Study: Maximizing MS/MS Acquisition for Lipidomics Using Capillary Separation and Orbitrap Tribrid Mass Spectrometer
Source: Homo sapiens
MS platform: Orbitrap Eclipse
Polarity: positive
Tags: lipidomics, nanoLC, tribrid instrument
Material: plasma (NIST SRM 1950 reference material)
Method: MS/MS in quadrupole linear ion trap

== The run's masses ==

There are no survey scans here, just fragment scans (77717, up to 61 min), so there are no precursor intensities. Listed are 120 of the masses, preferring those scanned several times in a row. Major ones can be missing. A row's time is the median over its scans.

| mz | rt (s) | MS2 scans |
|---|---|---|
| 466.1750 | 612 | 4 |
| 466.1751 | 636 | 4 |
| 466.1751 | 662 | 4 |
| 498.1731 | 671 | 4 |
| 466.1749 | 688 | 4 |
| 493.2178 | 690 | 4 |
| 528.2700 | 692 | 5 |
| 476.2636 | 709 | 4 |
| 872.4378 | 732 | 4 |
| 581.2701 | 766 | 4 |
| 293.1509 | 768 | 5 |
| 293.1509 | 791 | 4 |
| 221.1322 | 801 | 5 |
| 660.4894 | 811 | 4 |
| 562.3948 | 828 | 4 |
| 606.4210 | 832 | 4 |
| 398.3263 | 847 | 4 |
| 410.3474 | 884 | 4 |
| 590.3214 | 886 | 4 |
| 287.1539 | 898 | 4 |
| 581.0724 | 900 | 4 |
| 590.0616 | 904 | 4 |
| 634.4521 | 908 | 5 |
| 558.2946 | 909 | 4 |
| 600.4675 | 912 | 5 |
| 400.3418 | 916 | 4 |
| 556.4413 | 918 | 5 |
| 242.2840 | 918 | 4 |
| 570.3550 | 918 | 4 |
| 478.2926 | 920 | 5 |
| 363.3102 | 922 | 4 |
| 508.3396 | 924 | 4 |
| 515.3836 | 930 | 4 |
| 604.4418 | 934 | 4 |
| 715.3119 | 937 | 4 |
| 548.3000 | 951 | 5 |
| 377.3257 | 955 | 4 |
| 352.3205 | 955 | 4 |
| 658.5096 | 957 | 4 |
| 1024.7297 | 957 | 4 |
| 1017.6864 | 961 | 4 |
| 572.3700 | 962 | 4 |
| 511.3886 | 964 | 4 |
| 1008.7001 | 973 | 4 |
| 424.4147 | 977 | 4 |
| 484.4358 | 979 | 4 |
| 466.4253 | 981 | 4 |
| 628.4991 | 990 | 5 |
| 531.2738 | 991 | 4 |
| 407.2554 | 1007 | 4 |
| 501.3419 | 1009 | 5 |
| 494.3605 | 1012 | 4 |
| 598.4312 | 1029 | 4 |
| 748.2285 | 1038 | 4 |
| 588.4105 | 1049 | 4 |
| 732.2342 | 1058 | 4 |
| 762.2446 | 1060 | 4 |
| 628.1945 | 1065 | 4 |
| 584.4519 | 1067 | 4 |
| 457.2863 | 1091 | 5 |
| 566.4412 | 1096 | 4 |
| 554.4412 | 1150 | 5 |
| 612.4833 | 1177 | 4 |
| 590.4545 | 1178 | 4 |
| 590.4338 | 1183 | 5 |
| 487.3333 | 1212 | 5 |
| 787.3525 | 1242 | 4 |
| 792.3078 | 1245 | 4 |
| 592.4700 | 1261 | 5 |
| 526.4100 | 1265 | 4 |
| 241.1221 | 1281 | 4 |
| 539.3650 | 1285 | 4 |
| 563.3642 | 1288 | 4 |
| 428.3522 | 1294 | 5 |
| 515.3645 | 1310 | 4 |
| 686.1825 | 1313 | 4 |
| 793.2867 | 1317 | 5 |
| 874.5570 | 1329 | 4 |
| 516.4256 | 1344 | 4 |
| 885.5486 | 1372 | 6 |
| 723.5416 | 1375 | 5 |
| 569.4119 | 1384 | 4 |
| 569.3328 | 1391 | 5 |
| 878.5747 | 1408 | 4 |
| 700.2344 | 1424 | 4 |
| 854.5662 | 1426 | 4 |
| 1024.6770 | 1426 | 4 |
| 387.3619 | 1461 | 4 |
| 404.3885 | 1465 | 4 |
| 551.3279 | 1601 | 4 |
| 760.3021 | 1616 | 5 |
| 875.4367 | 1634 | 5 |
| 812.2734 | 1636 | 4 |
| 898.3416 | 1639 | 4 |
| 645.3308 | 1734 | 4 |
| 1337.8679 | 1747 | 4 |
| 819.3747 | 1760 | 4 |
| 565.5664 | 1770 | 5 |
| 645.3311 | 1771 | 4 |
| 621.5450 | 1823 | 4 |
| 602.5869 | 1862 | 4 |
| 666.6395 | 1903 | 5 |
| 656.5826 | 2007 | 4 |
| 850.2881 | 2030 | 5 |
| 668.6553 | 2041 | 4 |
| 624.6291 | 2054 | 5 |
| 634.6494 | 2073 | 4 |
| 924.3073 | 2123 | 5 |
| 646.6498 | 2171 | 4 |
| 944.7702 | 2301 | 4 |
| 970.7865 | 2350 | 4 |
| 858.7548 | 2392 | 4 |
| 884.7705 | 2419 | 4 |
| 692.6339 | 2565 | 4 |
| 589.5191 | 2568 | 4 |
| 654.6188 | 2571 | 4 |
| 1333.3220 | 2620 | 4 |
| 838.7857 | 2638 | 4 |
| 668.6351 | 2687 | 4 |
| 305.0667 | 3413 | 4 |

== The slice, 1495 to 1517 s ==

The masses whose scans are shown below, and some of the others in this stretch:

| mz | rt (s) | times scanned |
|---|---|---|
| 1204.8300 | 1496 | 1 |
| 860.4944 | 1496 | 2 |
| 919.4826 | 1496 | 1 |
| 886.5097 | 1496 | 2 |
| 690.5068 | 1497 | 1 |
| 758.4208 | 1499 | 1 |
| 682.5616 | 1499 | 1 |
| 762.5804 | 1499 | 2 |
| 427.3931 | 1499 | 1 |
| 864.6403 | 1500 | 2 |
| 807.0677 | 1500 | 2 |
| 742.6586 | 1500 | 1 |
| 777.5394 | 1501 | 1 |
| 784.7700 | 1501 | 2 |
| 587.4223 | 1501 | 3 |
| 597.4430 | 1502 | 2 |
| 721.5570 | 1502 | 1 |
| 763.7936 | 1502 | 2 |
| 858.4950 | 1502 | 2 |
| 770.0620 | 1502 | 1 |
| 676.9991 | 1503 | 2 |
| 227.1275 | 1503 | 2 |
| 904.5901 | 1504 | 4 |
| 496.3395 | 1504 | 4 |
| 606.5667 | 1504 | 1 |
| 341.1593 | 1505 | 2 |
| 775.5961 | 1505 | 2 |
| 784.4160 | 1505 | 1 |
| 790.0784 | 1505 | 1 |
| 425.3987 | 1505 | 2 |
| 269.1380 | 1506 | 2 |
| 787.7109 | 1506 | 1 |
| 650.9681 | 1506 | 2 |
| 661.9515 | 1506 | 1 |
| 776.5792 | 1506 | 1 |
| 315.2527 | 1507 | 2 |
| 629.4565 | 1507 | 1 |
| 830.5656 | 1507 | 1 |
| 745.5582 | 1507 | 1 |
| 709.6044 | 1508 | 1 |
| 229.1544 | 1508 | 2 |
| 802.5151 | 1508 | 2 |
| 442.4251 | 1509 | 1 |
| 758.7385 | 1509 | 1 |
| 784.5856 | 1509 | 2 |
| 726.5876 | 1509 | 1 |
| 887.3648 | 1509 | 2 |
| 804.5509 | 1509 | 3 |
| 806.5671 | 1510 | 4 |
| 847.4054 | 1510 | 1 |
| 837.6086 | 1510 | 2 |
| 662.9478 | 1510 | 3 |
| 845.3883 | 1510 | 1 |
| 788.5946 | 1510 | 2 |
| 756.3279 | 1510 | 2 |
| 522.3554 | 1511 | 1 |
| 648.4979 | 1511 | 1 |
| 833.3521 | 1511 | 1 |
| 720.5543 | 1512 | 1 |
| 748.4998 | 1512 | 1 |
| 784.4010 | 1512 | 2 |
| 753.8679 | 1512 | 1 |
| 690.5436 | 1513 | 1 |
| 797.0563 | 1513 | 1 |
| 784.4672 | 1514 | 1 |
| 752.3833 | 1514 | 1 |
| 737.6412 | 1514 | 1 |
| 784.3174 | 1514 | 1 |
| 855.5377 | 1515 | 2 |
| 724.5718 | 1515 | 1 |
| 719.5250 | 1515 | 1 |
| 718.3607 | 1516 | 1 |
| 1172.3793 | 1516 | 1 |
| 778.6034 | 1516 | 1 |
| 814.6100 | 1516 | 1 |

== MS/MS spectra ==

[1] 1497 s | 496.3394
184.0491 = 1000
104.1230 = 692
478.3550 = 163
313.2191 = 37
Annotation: Tentative composition C24H51NO7P+. Confidence 0.65.

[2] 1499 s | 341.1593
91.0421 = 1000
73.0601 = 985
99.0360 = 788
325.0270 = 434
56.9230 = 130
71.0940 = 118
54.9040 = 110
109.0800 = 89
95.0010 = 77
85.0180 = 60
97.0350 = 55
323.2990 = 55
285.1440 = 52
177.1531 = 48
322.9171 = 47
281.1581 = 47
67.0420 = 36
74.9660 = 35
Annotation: Tentative composition C17H25O7+. Another ion of the same compound would help confirm this. Much of the strong signal is not assigned to this ion.

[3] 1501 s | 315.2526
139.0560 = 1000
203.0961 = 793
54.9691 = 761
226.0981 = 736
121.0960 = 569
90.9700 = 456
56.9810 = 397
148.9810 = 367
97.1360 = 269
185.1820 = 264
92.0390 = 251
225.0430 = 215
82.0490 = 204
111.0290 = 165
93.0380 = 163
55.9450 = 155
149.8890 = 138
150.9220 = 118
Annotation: Tentative composition C18H35O4+. This scan alone may not settle the call. Much of the strong signal is not assigned to this ion.

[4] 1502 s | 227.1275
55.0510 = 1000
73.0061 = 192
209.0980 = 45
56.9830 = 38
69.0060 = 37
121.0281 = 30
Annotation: The ion is C12H19O4+. This scan alone may not settle the call. Much of the strong signal is not assigned to this ion.

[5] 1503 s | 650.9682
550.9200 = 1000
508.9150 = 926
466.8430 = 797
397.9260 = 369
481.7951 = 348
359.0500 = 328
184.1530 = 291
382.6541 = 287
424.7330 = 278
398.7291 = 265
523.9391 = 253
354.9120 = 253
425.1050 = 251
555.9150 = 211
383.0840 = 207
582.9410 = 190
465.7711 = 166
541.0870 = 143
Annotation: Likely inorganic or metal-containing ion. Confidence 0.65.

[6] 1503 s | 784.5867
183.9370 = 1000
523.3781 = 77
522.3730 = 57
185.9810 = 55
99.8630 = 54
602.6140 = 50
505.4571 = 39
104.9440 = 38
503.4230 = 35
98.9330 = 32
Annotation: Tentative composition C44H83NO8P+. This scan alone may not settle the call. Much of the strong signal is not assigned to this ion.

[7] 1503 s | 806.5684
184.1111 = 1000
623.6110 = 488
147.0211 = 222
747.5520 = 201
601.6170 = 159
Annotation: Tentative composition C46H81NO8P+. Confidence 0.69.
Fragment ions: 747.5520 C44H78NO6P+•; 623.6110 C44H79O+ loss of C2H2NO7P; 184.1111 C13H14N+; 147.0211 C5H8O3P+

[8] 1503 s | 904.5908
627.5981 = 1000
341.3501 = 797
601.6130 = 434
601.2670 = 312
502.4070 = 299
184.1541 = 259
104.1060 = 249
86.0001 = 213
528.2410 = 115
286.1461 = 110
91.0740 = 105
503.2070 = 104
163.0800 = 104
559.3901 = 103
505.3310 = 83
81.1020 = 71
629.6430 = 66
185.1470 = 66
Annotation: Tentative composition C47H87NO13P+. Confidence 0.74.
Fragment ions: 502.4070 C28H56NO6+

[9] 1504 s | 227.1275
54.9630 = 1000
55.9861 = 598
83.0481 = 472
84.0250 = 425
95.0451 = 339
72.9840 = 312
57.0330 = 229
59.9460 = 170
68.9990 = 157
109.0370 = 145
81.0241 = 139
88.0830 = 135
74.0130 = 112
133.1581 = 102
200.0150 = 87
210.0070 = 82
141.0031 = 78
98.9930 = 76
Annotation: The ion is C12H19O4+. This scan alone may not settle the call. Much of the strong signal is not assigned to this ion.

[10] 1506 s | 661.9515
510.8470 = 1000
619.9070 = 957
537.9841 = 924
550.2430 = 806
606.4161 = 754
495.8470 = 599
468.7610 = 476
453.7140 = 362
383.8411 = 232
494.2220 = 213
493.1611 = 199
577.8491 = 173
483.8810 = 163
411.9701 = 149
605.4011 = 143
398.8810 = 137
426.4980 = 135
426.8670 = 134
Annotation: Likely inorganic or metal-containing ion. Confidence 0.65.

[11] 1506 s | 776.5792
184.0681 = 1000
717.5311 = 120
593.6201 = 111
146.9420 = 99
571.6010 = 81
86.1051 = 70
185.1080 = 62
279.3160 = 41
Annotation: Tentative composition C42H83NO9P+.

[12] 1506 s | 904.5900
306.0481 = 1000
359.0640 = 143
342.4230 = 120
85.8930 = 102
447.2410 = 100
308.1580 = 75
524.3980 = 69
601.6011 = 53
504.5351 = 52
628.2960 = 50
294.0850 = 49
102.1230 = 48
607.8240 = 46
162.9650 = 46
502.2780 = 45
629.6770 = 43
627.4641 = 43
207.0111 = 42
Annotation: Tentatively the lipid PI 38:4 (C47H83O13P, [M+NH4]+). This scan alone may not settle the call. Confidence 0.69.
Fragment ions: 502.2780 C21H45NO10P+; 306.0481 C11H15O8P+•

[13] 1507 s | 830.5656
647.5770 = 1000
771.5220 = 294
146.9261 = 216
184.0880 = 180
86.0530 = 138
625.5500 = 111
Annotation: C46H82NNaO8P+; most likely C46H82NO8P as [M+Na]+. No structure assigned. Confidence 0.71. Class: Glycerophospholipids. This scan alone may not settle the call.
Fragment ions: 625.5500 C40H74NaO3+

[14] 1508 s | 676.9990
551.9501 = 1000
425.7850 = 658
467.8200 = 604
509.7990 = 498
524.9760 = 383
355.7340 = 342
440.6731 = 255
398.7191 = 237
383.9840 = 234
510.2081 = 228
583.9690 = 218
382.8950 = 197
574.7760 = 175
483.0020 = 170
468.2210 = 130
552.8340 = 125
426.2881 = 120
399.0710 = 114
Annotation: Likely inorganic or metal-containing ion. Confidence 0.65.

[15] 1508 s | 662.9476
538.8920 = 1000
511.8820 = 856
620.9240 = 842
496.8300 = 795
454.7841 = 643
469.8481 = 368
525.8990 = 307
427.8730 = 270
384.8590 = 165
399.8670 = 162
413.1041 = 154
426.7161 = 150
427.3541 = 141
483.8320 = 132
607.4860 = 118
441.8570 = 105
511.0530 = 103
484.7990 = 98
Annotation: Likely inorganic or metal-containing ion. Confidence 0.65.

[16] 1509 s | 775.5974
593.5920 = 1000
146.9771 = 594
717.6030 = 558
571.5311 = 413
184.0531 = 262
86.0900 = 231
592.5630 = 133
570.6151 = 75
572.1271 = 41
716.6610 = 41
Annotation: Tentative composition C42H84N2O8P+. This scan alone may not settle the call.

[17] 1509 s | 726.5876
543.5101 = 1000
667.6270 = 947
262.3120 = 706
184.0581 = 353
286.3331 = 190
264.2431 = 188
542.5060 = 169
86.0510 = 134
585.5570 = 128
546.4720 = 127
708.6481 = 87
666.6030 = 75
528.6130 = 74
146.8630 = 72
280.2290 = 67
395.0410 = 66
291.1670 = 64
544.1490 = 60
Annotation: Tentatively the lipid HexCer 36:1;O3 (C42H81NO9, [M+H-H2O]+).

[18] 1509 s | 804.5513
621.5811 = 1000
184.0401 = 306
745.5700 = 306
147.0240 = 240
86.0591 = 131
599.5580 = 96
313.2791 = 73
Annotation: Tentatively the lipid PC O-36:5;O (C44H80NO8P, [M+Na]+). Confidence 0.61.
Fragment ions: 621.5811 C40H77O4+ loss of C4H3NNaO4P; 599.5580 C37H75O5+; 86.0591 C4H8NO+

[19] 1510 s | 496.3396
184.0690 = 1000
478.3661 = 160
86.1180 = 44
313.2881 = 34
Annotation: Tentative composition C24H51NO7P+.

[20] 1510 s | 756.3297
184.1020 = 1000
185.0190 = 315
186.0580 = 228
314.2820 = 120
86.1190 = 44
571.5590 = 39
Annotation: Tentative formulas, best first: C40H51N3NaO8S+, score 0.14.

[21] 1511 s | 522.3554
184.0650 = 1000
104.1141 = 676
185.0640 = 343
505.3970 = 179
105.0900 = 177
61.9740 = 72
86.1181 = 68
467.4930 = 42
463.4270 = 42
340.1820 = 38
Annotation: Tentative composition C26H53NO7P+.

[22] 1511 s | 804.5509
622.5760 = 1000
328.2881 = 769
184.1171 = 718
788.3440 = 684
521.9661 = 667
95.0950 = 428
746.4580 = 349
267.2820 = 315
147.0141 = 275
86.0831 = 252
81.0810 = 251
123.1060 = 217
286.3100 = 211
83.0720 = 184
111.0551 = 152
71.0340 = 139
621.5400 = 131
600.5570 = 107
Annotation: The ion is C44H80NNaO8P+. This scan alone may not settle the call. Much of the strong signal is not assigned to this ion.

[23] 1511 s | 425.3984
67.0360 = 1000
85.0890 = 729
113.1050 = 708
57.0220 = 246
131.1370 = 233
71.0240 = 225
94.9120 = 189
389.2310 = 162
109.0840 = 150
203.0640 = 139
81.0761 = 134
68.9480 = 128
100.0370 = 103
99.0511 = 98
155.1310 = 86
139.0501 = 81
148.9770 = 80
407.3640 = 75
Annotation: Unassigned.

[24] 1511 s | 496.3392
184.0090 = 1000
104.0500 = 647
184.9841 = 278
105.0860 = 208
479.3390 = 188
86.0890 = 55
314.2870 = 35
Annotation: Tentative composition C24H51NO7P+. This scan alone may not settle the call.

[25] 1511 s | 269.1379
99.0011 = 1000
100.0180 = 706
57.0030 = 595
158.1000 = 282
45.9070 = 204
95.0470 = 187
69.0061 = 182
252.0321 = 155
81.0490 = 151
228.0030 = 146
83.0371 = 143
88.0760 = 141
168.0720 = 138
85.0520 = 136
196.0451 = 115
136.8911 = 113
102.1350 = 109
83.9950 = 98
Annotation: Unassigned.

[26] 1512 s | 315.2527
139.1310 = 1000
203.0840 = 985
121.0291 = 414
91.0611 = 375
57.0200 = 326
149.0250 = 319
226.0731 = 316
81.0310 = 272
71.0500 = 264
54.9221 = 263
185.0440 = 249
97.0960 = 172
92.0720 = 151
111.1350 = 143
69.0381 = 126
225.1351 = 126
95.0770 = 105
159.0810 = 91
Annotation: Tentative composition C18H35O4+. This scan alone may not settle the call. Much of the strong signal is not assigned to this ion.

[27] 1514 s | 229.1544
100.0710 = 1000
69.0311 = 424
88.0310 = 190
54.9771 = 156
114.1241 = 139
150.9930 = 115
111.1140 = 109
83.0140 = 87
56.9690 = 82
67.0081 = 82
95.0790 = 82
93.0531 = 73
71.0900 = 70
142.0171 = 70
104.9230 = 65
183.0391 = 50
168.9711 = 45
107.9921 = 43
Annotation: Tentative composition C11H21N2O3+. This scan alone may not settle the call. Much of the strong signal is not assigned to this ion.

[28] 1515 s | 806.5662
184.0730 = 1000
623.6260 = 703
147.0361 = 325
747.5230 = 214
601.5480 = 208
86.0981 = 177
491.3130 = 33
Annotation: [M+H]+ of PC 38:6, C46H80NO8P (rule-based lipid annotation). Sum composition; the individual chains are not resolved.
Fragment ions: 184.0730 C5H15NO4P+

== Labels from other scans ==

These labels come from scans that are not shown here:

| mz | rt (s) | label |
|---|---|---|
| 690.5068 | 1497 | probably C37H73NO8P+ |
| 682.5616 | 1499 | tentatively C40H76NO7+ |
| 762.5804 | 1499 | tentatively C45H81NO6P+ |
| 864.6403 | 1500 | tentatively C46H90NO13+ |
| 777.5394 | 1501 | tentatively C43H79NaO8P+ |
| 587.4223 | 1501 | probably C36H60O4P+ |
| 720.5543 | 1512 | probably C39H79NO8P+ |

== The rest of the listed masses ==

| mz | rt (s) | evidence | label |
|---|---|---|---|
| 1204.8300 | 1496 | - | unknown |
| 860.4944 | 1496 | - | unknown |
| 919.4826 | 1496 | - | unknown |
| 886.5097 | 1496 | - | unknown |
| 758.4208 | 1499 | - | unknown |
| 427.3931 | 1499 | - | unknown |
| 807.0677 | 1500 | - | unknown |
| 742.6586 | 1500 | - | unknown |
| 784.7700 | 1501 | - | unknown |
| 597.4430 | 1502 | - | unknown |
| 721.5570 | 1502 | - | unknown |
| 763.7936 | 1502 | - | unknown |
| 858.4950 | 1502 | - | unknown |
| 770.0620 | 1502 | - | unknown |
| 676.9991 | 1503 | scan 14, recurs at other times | probably an inorganic or metal-containing ion (perhaps background, or a peak's tail) |
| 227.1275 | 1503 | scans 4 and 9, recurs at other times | probably C12H19O4+ (the spectrum may be mixed) (perhaps background, or a peak's tail) |
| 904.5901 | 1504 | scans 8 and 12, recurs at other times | tentatively PI 38:4, C47H83O13P [M+NH4]+ (perhaps background, or a peak's tail) |
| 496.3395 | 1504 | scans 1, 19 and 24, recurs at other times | tentatively C24H51NO7P+ (perhaps background, or a peak's tail) |
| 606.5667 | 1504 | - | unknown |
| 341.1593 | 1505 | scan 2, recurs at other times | tentatively C17H25O7+ (the spectrum may be mixed) (perhaps background, or a peak's tail) |
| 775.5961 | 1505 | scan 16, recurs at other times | tentatively C42H84N2O8P+ (perhaps background, or a peak's tail) |
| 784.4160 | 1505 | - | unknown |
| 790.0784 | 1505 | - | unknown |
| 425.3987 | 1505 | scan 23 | unknown |
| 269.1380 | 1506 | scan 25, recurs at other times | unknown (perhaps background, or a peak's tail) |
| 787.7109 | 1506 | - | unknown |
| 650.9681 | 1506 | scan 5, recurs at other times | probably an inorganic or metal-containing ion (perhaps background, or a peak's tail) |
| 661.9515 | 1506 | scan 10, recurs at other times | probably an inorganic or metal-containing ion (perhaps background, or a peak's tail) |
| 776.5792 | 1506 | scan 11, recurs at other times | tentatively C42H83NO9P+ (perhaps background, or a peak's tail) |
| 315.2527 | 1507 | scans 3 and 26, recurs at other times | tentatively C18H35O4+ (the spectrum may be mixed) (perhaps background, or a peak's tail) |
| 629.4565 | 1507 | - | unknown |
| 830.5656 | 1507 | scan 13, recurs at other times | probably C46H82NO8P [M+Na]+ (perhaps background, or a peak's tail) |
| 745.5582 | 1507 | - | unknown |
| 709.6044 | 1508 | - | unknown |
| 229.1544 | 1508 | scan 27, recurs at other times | tentatively C11H21N2O3+ (the spectrum may be mixed) (perhaps background, or a peak's tail) |
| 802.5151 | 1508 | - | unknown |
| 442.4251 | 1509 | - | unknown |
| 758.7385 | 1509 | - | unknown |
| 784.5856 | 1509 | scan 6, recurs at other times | tentatively C44H83NO8P+ (the spectrum may be mixed) (perhaps background, or a peak's tail) |
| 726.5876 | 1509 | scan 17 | tentatively HexCer 36:1;O3, C42H81NO9 [M+H-H2O]+ |
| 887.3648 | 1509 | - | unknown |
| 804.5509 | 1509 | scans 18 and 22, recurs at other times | tentatively PC O-36:5;O, C44H80NO8P [M+Na]+ (perhaps background, or a peak's tail) |
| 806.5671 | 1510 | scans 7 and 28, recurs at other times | PC 38:6, C46H80NO8P [M+H]+ (perhaps background, or a peak's tail) |
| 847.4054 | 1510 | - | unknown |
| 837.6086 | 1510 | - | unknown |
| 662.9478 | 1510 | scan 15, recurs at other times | probably an inorganic or metal-containing ion (perhaps background, or a peak's tail) |
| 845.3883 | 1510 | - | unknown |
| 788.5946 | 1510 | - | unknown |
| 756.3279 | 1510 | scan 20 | unknown |
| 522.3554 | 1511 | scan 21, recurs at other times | tentatively C26H53NO7P+ (perhaps background, or a peak's tail) |
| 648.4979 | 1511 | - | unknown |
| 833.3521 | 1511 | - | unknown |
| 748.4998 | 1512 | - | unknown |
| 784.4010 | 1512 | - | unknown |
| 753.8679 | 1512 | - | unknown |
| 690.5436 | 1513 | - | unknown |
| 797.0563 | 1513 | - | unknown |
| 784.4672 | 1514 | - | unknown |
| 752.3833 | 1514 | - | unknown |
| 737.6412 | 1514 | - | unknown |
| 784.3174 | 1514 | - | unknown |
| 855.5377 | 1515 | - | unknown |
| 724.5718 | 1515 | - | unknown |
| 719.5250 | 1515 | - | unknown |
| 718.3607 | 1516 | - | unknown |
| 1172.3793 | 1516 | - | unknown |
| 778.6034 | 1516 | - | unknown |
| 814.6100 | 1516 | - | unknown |